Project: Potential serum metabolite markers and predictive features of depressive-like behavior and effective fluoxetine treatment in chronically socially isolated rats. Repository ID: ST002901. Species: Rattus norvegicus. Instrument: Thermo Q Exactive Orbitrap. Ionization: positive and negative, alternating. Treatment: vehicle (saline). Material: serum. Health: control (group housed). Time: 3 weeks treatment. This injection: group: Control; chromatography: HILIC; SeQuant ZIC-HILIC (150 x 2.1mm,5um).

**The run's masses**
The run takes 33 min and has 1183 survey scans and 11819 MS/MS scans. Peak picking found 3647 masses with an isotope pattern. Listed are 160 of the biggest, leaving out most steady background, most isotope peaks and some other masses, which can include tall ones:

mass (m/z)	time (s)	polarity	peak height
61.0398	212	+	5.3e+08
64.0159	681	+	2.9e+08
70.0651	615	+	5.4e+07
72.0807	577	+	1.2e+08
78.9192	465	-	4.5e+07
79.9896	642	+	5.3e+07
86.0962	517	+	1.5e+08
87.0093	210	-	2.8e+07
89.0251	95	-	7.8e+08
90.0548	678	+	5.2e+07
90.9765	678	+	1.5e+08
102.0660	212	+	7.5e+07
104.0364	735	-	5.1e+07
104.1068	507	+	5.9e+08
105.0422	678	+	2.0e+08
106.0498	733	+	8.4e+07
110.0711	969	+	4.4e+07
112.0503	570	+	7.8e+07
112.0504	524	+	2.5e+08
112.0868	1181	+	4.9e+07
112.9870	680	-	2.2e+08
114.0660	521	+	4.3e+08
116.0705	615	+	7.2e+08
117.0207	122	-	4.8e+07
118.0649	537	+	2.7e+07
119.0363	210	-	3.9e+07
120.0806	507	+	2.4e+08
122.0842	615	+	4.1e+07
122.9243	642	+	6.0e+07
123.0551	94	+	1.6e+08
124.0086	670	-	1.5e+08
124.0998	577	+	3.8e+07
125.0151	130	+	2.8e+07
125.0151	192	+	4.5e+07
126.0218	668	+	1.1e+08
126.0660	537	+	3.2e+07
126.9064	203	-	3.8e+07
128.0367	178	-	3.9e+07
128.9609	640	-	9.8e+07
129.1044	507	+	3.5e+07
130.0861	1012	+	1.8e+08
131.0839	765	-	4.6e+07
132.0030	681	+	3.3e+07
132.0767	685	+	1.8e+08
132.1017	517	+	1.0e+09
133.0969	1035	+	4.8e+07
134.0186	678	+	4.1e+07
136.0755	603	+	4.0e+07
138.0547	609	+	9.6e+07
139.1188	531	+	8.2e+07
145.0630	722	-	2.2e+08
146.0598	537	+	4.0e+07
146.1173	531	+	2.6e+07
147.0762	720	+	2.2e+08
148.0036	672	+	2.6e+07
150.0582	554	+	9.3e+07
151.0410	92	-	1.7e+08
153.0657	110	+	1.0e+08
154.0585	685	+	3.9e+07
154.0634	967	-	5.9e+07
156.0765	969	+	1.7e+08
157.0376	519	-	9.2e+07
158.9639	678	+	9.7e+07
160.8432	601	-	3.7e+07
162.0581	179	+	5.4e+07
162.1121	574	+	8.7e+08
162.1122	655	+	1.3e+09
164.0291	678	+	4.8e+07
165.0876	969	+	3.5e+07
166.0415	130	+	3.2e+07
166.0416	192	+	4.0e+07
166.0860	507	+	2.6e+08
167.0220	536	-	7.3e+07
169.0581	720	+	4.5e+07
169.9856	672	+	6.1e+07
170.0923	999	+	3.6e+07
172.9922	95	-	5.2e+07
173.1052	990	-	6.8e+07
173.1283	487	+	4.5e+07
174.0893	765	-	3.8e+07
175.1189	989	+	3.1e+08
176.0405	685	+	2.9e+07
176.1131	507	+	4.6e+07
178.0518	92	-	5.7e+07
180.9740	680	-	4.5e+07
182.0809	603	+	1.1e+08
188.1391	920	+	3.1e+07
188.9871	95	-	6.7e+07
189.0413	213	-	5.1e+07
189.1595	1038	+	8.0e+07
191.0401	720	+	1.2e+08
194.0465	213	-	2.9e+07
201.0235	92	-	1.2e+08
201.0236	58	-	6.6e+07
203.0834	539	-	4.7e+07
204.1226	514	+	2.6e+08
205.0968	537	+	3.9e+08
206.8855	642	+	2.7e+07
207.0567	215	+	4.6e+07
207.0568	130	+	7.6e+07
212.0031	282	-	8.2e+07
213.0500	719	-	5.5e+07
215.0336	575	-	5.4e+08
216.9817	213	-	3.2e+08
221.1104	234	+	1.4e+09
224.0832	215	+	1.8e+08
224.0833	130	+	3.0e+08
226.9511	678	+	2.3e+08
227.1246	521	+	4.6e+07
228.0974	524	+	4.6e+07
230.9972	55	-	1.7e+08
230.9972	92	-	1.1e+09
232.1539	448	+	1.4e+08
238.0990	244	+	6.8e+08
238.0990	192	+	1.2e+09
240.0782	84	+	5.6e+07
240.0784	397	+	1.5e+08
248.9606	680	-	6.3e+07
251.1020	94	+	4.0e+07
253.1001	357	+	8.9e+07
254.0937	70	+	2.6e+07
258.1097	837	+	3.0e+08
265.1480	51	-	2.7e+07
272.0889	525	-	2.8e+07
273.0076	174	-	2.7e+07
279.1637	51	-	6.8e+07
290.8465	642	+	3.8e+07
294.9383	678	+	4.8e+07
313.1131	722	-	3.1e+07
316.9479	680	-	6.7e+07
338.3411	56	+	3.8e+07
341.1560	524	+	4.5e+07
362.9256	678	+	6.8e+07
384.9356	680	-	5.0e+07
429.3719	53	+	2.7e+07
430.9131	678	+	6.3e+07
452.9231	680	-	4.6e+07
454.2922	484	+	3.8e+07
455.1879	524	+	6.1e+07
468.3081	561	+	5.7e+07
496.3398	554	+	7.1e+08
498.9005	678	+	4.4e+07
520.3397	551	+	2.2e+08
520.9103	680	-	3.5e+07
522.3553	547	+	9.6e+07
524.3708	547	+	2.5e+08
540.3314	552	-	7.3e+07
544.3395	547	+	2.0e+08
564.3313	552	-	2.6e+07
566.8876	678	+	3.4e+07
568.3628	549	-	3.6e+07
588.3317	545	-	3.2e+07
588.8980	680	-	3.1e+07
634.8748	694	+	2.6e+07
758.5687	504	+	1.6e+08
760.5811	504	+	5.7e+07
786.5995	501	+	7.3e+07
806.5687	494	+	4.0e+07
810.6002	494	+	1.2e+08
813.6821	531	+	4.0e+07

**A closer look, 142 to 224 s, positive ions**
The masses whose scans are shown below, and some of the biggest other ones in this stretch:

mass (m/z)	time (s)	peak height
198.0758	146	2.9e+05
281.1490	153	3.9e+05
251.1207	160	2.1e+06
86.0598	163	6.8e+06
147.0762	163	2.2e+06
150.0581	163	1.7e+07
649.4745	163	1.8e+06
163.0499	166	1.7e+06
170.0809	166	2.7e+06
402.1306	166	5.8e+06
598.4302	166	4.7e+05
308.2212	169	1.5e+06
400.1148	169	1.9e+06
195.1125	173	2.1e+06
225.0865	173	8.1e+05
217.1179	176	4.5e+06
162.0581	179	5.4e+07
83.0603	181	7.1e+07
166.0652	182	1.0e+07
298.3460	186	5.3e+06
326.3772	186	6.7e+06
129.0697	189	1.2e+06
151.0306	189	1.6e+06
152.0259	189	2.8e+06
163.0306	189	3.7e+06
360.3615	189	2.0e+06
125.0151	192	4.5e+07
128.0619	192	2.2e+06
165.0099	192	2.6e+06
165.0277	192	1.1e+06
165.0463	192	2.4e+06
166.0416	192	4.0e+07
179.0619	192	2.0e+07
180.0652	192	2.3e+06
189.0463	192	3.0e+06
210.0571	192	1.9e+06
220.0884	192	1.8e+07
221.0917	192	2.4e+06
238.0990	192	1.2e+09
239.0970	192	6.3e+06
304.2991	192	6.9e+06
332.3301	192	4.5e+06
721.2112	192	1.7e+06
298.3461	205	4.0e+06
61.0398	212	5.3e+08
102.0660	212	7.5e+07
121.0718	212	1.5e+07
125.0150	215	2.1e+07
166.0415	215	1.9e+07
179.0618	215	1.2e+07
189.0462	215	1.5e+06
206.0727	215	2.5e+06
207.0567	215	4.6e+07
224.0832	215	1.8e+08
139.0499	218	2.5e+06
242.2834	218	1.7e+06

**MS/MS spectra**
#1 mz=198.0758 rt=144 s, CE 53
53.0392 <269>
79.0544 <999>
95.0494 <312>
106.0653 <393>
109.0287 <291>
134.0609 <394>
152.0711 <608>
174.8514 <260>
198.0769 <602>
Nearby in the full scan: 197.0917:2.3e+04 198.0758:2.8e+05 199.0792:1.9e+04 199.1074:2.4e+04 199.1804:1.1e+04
C9H12NO4+; most likely C9H11NO4 as [M+H]+. No structure assigned.
Chance of each structure for C9H11NO4 [M+H]+: dopa, NC(Cc1ccc(O)c(O)c1)C(=O)O, p=7% | 2-(4-hydroxy-3,5-dimethyl-6-oxo-1H-pyridin-2-yl)acetic acid, Cc1c(O)nc(CC(=O)O)c(C)c1O, p=5% | CC=C1C=C(C(=O)O)NC(C(=O)O)C1 (in silico), p=4% | not listed, p=84%
Annotated peaks: 53.0392 = C4H5+ | 79.0544 = C6H7+ | 95.0494 = C6H7O+ | 106.0653 = C7H8N+ loss of C2H4O4 | 109.0287 = C6H5O2+ loss of C3H7NO2 | 134.0609 = C8H8NO+ loss of CH2O2 + H2O | 152.0711 = C8H10NO2+ loss of CH2O2 | 198.0769 = precursor

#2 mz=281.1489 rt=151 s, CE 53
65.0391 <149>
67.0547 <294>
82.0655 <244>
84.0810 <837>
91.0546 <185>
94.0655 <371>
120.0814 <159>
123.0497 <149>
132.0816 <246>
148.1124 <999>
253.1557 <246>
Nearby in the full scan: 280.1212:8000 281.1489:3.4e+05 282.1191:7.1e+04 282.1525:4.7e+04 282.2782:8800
Best formula C14H20N2O4 as [M+H]+; not identified further.
Annotated peaks: 65.0391 = C5H5+ | 67.0547 = C5H7+ | 82.0655 = C5H8N+ | 84.0810 = C5H10N+ | 91.0546 = C7H7+ | 94.0655 = C6H8N+ | 120.0814 = C8H10N+ | 132.0816 = C9H10N+ | 148.1124 = C10H14N+ | 253.1557 = C13H21N2O3+ loss of CO

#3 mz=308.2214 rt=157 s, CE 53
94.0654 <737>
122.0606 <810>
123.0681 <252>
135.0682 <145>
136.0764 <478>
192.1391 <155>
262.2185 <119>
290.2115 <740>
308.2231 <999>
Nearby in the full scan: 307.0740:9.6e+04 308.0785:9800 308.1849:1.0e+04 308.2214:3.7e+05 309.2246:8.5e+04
C18H30NO3+; most likely C18H29NO3 as [M+H]+. No structure assigned. Likely class: Pyridines and derivatives.
Chance of each structure for C18H29NO3 [M+H]+: 1-hydroxy-12-(5-hydroxy-6-methylpyridin-2-yl)dodecan-6-one, Cc1nc(CCCCCCC(=O)CCCCCO)ccc1O, p=25% | Cc1ccc(O)c(CCCCCCCCCCCC(=O)O)n1 (in silico), p=5% | not listed, p=70%
Annotated peaks: 94.0654 = C6H8N+ | 122.0606 = C7H8NO+ | 123.0681 = C7H9NO+• | 135.0682 = C8H9NO+• | 136.0764 = C8H10NO+ | 192.1391 = C12H18NO+ | 262.2185 = C17H28NO+ loss of CH2O2 | 290.2115 = C18H28NO2+ loss of H2O | 308.2231 = precursor

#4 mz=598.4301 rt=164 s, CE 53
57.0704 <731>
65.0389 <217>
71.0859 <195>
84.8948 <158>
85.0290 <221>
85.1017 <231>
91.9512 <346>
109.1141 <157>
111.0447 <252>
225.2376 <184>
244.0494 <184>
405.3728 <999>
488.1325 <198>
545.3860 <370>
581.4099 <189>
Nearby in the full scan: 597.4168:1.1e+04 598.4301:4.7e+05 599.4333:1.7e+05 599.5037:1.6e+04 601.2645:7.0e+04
C33H60NO8+; most likely C33H56O8 as [M+NH4]+. No structure assigned.
Chance of each structure for C33H56O8 [M+NH4]+: CCCCCCCCCCCCCCCCCCCCCc1cc(O)cc(OC2OC(C(=O)O)C(O)C(O)C2O)c1 (in silico), p=18% | not listed, p=82%
Annotated peaks: 57.0704 = C4H9+ | 65.0389 = C5H5+ | 71.0859 = C5H11+ | 85.0290 = C4H5O2+ | 85.1017 = C6H13+ | 111.0447 = C6H7O2+ | 405.3728 = C27H49O2+ | 545.3860 = C33H53O6+ loss of 2 H2O + NH3

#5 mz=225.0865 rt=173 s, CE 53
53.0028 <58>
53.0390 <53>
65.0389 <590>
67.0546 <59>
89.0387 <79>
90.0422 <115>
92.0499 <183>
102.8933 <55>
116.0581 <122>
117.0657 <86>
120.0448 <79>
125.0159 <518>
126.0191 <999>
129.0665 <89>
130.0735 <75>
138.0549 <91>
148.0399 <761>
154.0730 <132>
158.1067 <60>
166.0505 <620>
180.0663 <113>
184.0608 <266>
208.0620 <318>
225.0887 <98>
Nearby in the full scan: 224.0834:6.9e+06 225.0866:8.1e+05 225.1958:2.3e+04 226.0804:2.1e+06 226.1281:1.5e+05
Best ion formula, uncertain: C10H13N2O4+.
Annotated peaks: 53.0028 = C3HO+ | 53.0390 = C4H5+ | 65.0389 = C5H5+ | 67.0546 = C5H7+ | 89.0387 = C7H5+ | 92.0499 = C6H6N+ | 117.0657 = C4H9N2O2+ | 120.0448 = C7H6NO+ | 126.0191 = C5H4NO3+ loss of C5H9NO | 129.0665 = C5H9N2O2+ loss of C5H4O2 | 138.0549 = C7H8NO2+ loss of C3H5NO2 | 148.0399 = C8H6NO2+ loss of C2H7NO2 | 166.0505 = C8H8NO3+ loss of C2H5NO | 180.0663 = C9H10NO3+ loss of CH3NO | 184.0608 = C8H10NO4+ loss of C2H3N | 208.0620 = C10H10NO4+ loss of NH3 | 225.0887 = precursor

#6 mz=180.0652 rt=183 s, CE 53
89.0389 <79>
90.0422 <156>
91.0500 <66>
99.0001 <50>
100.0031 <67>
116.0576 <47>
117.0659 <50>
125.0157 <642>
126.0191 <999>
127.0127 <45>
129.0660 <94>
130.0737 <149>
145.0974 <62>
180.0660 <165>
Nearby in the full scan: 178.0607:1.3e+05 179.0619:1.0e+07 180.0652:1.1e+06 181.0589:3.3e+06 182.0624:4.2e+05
The ion is C11H12Cl+. What was isolated is the M+1 isotope of that ion.

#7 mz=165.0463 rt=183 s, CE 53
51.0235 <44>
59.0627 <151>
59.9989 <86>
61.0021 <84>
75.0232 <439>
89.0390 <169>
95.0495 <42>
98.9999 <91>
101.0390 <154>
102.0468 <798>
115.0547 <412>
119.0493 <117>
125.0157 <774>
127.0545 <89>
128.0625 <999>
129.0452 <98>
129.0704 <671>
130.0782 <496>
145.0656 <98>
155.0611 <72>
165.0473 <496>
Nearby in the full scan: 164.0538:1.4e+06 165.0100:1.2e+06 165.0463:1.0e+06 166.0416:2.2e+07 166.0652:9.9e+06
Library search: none. Formula: undetermined. Losses from the precursor: HCl to 129.0704. The spectrum may be mixed.

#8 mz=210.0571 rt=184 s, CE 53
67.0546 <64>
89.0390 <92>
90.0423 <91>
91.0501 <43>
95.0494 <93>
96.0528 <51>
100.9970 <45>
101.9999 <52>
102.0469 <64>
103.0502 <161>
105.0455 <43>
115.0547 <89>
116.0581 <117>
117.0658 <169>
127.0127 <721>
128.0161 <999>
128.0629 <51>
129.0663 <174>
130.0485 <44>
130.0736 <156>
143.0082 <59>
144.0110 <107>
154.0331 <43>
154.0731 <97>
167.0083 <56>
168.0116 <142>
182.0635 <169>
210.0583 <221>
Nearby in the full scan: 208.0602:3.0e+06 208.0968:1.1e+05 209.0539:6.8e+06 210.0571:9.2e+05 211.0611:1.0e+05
Likely iron adduct ion: FeC9H16NO+. This scan alone may not settle the call.

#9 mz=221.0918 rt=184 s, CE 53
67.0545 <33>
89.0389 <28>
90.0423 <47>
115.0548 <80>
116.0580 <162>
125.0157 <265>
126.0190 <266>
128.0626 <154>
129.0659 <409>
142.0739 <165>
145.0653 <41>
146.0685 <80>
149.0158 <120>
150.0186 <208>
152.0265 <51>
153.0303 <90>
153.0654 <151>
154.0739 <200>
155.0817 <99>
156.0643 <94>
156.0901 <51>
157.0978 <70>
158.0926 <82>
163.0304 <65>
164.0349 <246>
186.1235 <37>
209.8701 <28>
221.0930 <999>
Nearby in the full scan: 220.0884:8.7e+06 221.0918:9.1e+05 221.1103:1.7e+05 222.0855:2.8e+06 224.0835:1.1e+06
The ion is C13H15ClN+. What was isolated is the M+1 isotope of that ion.

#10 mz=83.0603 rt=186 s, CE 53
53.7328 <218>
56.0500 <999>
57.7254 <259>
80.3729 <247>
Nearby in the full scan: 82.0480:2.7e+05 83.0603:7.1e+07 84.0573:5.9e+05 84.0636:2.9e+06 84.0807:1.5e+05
C4H7N2+; most likely C4H6N2 as [M+H]+. No structure assigned. This scan alone may not settle the call.
Chance of each structure for C4H6N2 [M+H]+: Fomepizole, Cc1cn[nH]c1, p=34% | 4-methylimidazole, Cc1cnc[nH]1, p=6% | not listed, p=60%
Annotated peaks: 56.0500 = C3H6N+ loss of HCN

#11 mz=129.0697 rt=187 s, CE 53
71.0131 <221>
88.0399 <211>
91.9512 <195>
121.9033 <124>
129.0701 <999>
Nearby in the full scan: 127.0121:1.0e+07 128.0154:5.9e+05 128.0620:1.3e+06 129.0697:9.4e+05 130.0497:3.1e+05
Best ion formula, uncertain: C10H9+. This scan alone may not settle the call.

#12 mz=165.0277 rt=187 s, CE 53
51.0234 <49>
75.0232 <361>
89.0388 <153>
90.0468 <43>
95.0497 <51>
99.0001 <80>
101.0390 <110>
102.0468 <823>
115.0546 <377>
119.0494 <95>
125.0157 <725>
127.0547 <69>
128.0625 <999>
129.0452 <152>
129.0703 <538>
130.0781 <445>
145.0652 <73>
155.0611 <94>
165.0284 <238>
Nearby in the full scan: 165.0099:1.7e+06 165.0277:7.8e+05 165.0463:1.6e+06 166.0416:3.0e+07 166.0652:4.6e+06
C10H8Cl+; most likely C10H7Cl as [M+H]+. No structure assigned. What was isolated is the M+2 isotope of that ion. The spectrum may be mixed.

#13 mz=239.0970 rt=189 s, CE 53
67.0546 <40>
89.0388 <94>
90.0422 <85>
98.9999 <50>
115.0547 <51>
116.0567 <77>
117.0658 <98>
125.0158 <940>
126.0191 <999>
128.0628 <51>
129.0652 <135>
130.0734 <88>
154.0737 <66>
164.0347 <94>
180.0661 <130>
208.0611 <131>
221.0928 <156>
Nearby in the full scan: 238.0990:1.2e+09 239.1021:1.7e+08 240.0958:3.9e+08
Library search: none. Formula: undetermined. The spectrum may be mixed.

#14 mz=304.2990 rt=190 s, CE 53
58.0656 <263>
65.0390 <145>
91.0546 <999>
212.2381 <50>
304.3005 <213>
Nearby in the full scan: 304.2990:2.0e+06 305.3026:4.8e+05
[M]+ of C21H38N; probably Benzododecinium, CCCCCCCCCCCC[N+](C)(C)Cc1ccccc1 or a near isomer. Likely class: Benzene and substituted derivatives.
Annotated peaks: 58.0656 = C3H8N+ | 65.0390 = C5H5+ | 91.0546 = C7H7+ | 212.2381 = C14H30N+ loss of C7H8 | 304.3005 = precursor

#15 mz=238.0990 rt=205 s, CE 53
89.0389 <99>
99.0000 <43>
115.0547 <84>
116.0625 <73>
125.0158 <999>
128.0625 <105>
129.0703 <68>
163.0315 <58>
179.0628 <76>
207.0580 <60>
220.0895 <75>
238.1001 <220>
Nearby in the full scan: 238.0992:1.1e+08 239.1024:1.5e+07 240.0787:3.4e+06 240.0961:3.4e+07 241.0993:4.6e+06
Neutral formula C13H16ClNO ([M+H]+); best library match Ketamine, SMILES c1cccc(C2(NC)CCCCC2=O)c1Cl. (Benzenoids > Benzene and substituted derivatives).
Annotated peaks: 89.0389 = C7H5+ | 99.0000 = C5H4Cl+ | 115.0547 = C9H7+ | 125.0158 = C7H6Cl+ chlorobenzyl | 128.0625 = C10H8+• | 129.0703 = C10H9+ | 163.0315 = C10H8Cl+ loss of C3H9NO | 238.1001 = precursor

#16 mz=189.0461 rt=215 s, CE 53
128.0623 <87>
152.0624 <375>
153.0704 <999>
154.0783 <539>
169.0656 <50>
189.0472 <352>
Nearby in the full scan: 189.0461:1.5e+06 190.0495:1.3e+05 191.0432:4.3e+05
The ion is C12H10Cl+.
Chance of each structure: 1-(8-chloronaphthalen-1-yl)ethanol, CC(O)c1cccc2cccc(Cl)c12 as [M+H-H2O]+, p=14% | Clc1ccc(-c2ccccc2)cc1 as [M+H]+, p=5% | not listed, p=81%
Annotated peaks: 153.0704 = C12H9+ loss of HCl | 154.0783 = C12H10+• | 189.0472 = precursor

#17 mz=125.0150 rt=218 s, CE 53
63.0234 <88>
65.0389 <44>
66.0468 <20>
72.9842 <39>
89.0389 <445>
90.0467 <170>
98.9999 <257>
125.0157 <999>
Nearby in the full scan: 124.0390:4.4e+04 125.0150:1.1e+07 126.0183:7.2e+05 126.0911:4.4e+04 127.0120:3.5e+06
The ion is C7H6Cl+.
Annotated peaks: 63.0234 = C5H3+ loss of C2H3Cl | 65.0389 = C5H5+ loss of C2HCl | 72.9842 = C3H2Cl+ loss of C4H4 | 89.0389 = C7H5+ loss of HCl | 90.0467 = C7H6+• | 98.9999 = C5H4Cl+ loss of C2H2 | 125.0157 = precursor

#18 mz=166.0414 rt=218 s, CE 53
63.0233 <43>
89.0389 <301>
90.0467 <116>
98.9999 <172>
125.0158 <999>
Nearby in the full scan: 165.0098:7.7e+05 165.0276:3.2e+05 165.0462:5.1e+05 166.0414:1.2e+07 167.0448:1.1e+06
The ion is C9H9ClN+. Likely class: Benzene and substituted derivatives.
Annotated peaks: 63.0233 = C5H3+ | 89.0389 = C7H5+ loss of C2H4ClN | 90.0467 = C7H6+• | 98.9999 = C5H4Cl+ loss of C4H5N | 125.0158 = C7H6Cl+ loss of C2H3N

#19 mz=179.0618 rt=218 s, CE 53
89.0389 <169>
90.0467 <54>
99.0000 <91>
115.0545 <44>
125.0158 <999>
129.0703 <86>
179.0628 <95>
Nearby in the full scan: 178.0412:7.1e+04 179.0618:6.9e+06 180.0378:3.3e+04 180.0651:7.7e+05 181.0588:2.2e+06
The ion is C11H12Cl+. Likely class: Benzene and substituted derivatives.
Annotated peaks: 89.0389 = C7H5+ loss of C4H7Cl | 99.0000 = C5H4Cl+ loss of C6H8 | 115.0545 = C9H7+ loss of C2H5Cl | 125.0158 = C7H6Cl+ loss of C4H6 | 129.0703 = C10H9+ loss of CH3Cl | 179.0628 = precursor

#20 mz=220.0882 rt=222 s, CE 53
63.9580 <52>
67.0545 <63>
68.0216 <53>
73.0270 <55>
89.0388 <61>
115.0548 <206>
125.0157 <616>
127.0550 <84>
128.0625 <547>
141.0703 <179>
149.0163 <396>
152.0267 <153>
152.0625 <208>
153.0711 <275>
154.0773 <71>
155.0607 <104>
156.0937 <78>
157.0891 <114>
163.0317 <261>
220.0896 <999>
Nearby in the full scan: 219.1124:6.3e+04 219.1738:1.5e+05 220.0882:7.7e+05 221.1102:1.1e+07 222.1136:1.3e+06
This mass peaks at the same time as that of scan 15, and the two masses fit one molecule, C13H16ClNO, as [M+H]+ there and [M+H-H2O]+ here. The ion is then C13H15ClN+.
Annotated peaks: 67.0545 = C5H7+ | 89.0388 = C7H5+ | 115.0548 = C9H7+ | 125.0157 = C7H6Cl+ loss of C6H9N | 127.0550 = C10H7+ loss of C3H8ClN | 128.0625 = C10H8+• | 141.0703 = C11H9+ loss of C2H6ClN | 149.0163 = C9H6Cl+ loss of C4H9N | 152.0267 = C8H7ClN+ loss of C5H8 | 156.0937 = C12H12+• | 157.0891 = C11H11N+• | 163.0317 = C10H8Cl+ loss of C3H7N | 220.0896 = precursor

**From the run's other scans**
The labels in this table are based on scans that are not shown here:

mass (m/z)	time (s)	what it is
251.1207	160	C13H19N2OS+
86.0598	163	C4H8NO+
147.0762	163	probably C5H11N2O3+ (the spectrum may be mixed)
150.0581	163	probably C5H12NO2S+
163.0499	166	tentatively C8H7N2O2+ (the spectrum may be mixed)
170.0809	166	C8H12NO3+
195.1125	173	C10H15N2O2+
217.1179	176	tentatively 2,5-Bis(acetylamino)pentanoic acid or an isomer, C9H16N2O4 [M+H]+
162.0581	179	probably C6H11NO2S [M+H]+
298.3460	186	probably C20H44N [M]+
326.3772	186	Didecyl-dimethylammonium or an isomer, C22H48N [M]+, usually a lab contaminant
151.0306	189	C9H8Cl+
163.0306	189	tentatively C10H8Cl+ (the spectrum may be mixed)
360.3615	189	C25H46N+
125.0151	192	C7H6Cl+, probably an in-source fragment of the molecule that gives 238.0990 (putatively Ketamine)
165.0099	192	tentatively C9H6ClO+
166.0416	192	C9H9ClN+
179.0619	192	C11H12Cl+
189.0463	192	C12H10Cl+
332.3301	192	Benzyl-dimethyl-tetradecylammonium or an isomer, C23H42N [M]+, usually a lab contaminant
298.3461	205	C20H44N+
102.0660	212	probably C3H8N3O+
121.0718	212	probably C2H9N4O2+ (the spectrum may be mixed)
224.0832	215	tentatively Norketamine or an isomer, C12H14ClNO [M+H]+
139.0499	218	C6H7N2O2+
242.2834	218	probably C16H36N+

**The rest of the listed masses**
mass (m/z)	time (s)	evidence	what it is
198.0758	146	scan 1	probably C9H11NO4 [M+H]+
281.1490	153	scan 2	probably C14H20N2O4 [M+H]+
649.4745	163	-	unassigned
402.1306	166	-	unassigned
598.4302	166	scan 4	probably C33H56O8 [M+NH4]+
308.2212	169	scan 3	probably C18H29NO3 [M+H]+
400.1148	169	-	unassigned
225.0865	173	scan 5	tentatively C10H13N2O4+
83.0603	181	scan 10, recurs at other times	probably C4H6N2 [M+H]+ (perhaps background, or a peak's tail)
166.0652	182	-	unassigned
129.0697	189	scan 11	tentatively C10H9+
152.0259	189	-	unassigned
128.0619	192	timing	probably an in-source fragment of the molecule that gives 238.0990 (putatively Ketamine)
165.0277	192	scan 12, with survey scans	probably an isotope peak of 163.0306
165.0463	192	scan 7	unassigned
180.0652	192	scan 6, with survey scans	probably an isotope peak of 179.0619
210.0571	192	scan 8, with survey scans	probably an isotope peak of 207.0568
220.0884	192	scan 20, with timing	probably [M+H-H2O]+ of the molecule that gives 238.0990 (putatively Ketamine)
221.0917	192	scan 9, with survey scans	probably an isotope peak of 220.0884
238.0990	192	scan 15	putatively Ketamine, C13H16ClNO [M+H]+
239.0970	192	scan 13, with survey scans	probably an isotope peak of 238.0990
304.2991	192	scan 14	likely Benzododecinium or an isomer, C21H38N [M]+, usually a lab contaminant
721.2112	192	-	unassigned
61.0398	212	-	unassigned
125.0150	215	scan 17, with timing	C7H6Cl+, probably an in-source fragment of the molecule that gives 166.0415 (C9H9ClN+)
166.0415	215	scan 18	C9H9ClN+
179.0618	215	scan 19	C11H12Cl+
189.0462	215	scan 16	C12H10Cl+
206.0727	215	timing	probably [M+H-H2O]+ of the molecule that gives 224.0832 (tentatively Norketamine or an isomer)
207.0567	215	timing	probably [M+H-NH3]+ of the molecule that gives 224.0832 (tentatively Norketamine or an isomer)

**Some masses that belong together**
- At 192 s, 4 masses probably come from one molecule, putatively Ketamine (C13H16ClNO): 238.0990 [M+H]+, 220.0884 [M+H-H2O]+, 125.0151 fragment and 128.0619 fragment.
- At 215 s, 3 masses probably come from one molecule, tentatively Norketamine or an isomer (C12H14ClNO): 224.0832 [M+H]+, 206.0727 [M+H-H2O]+ and 207.0567 [M+H-NH3]+.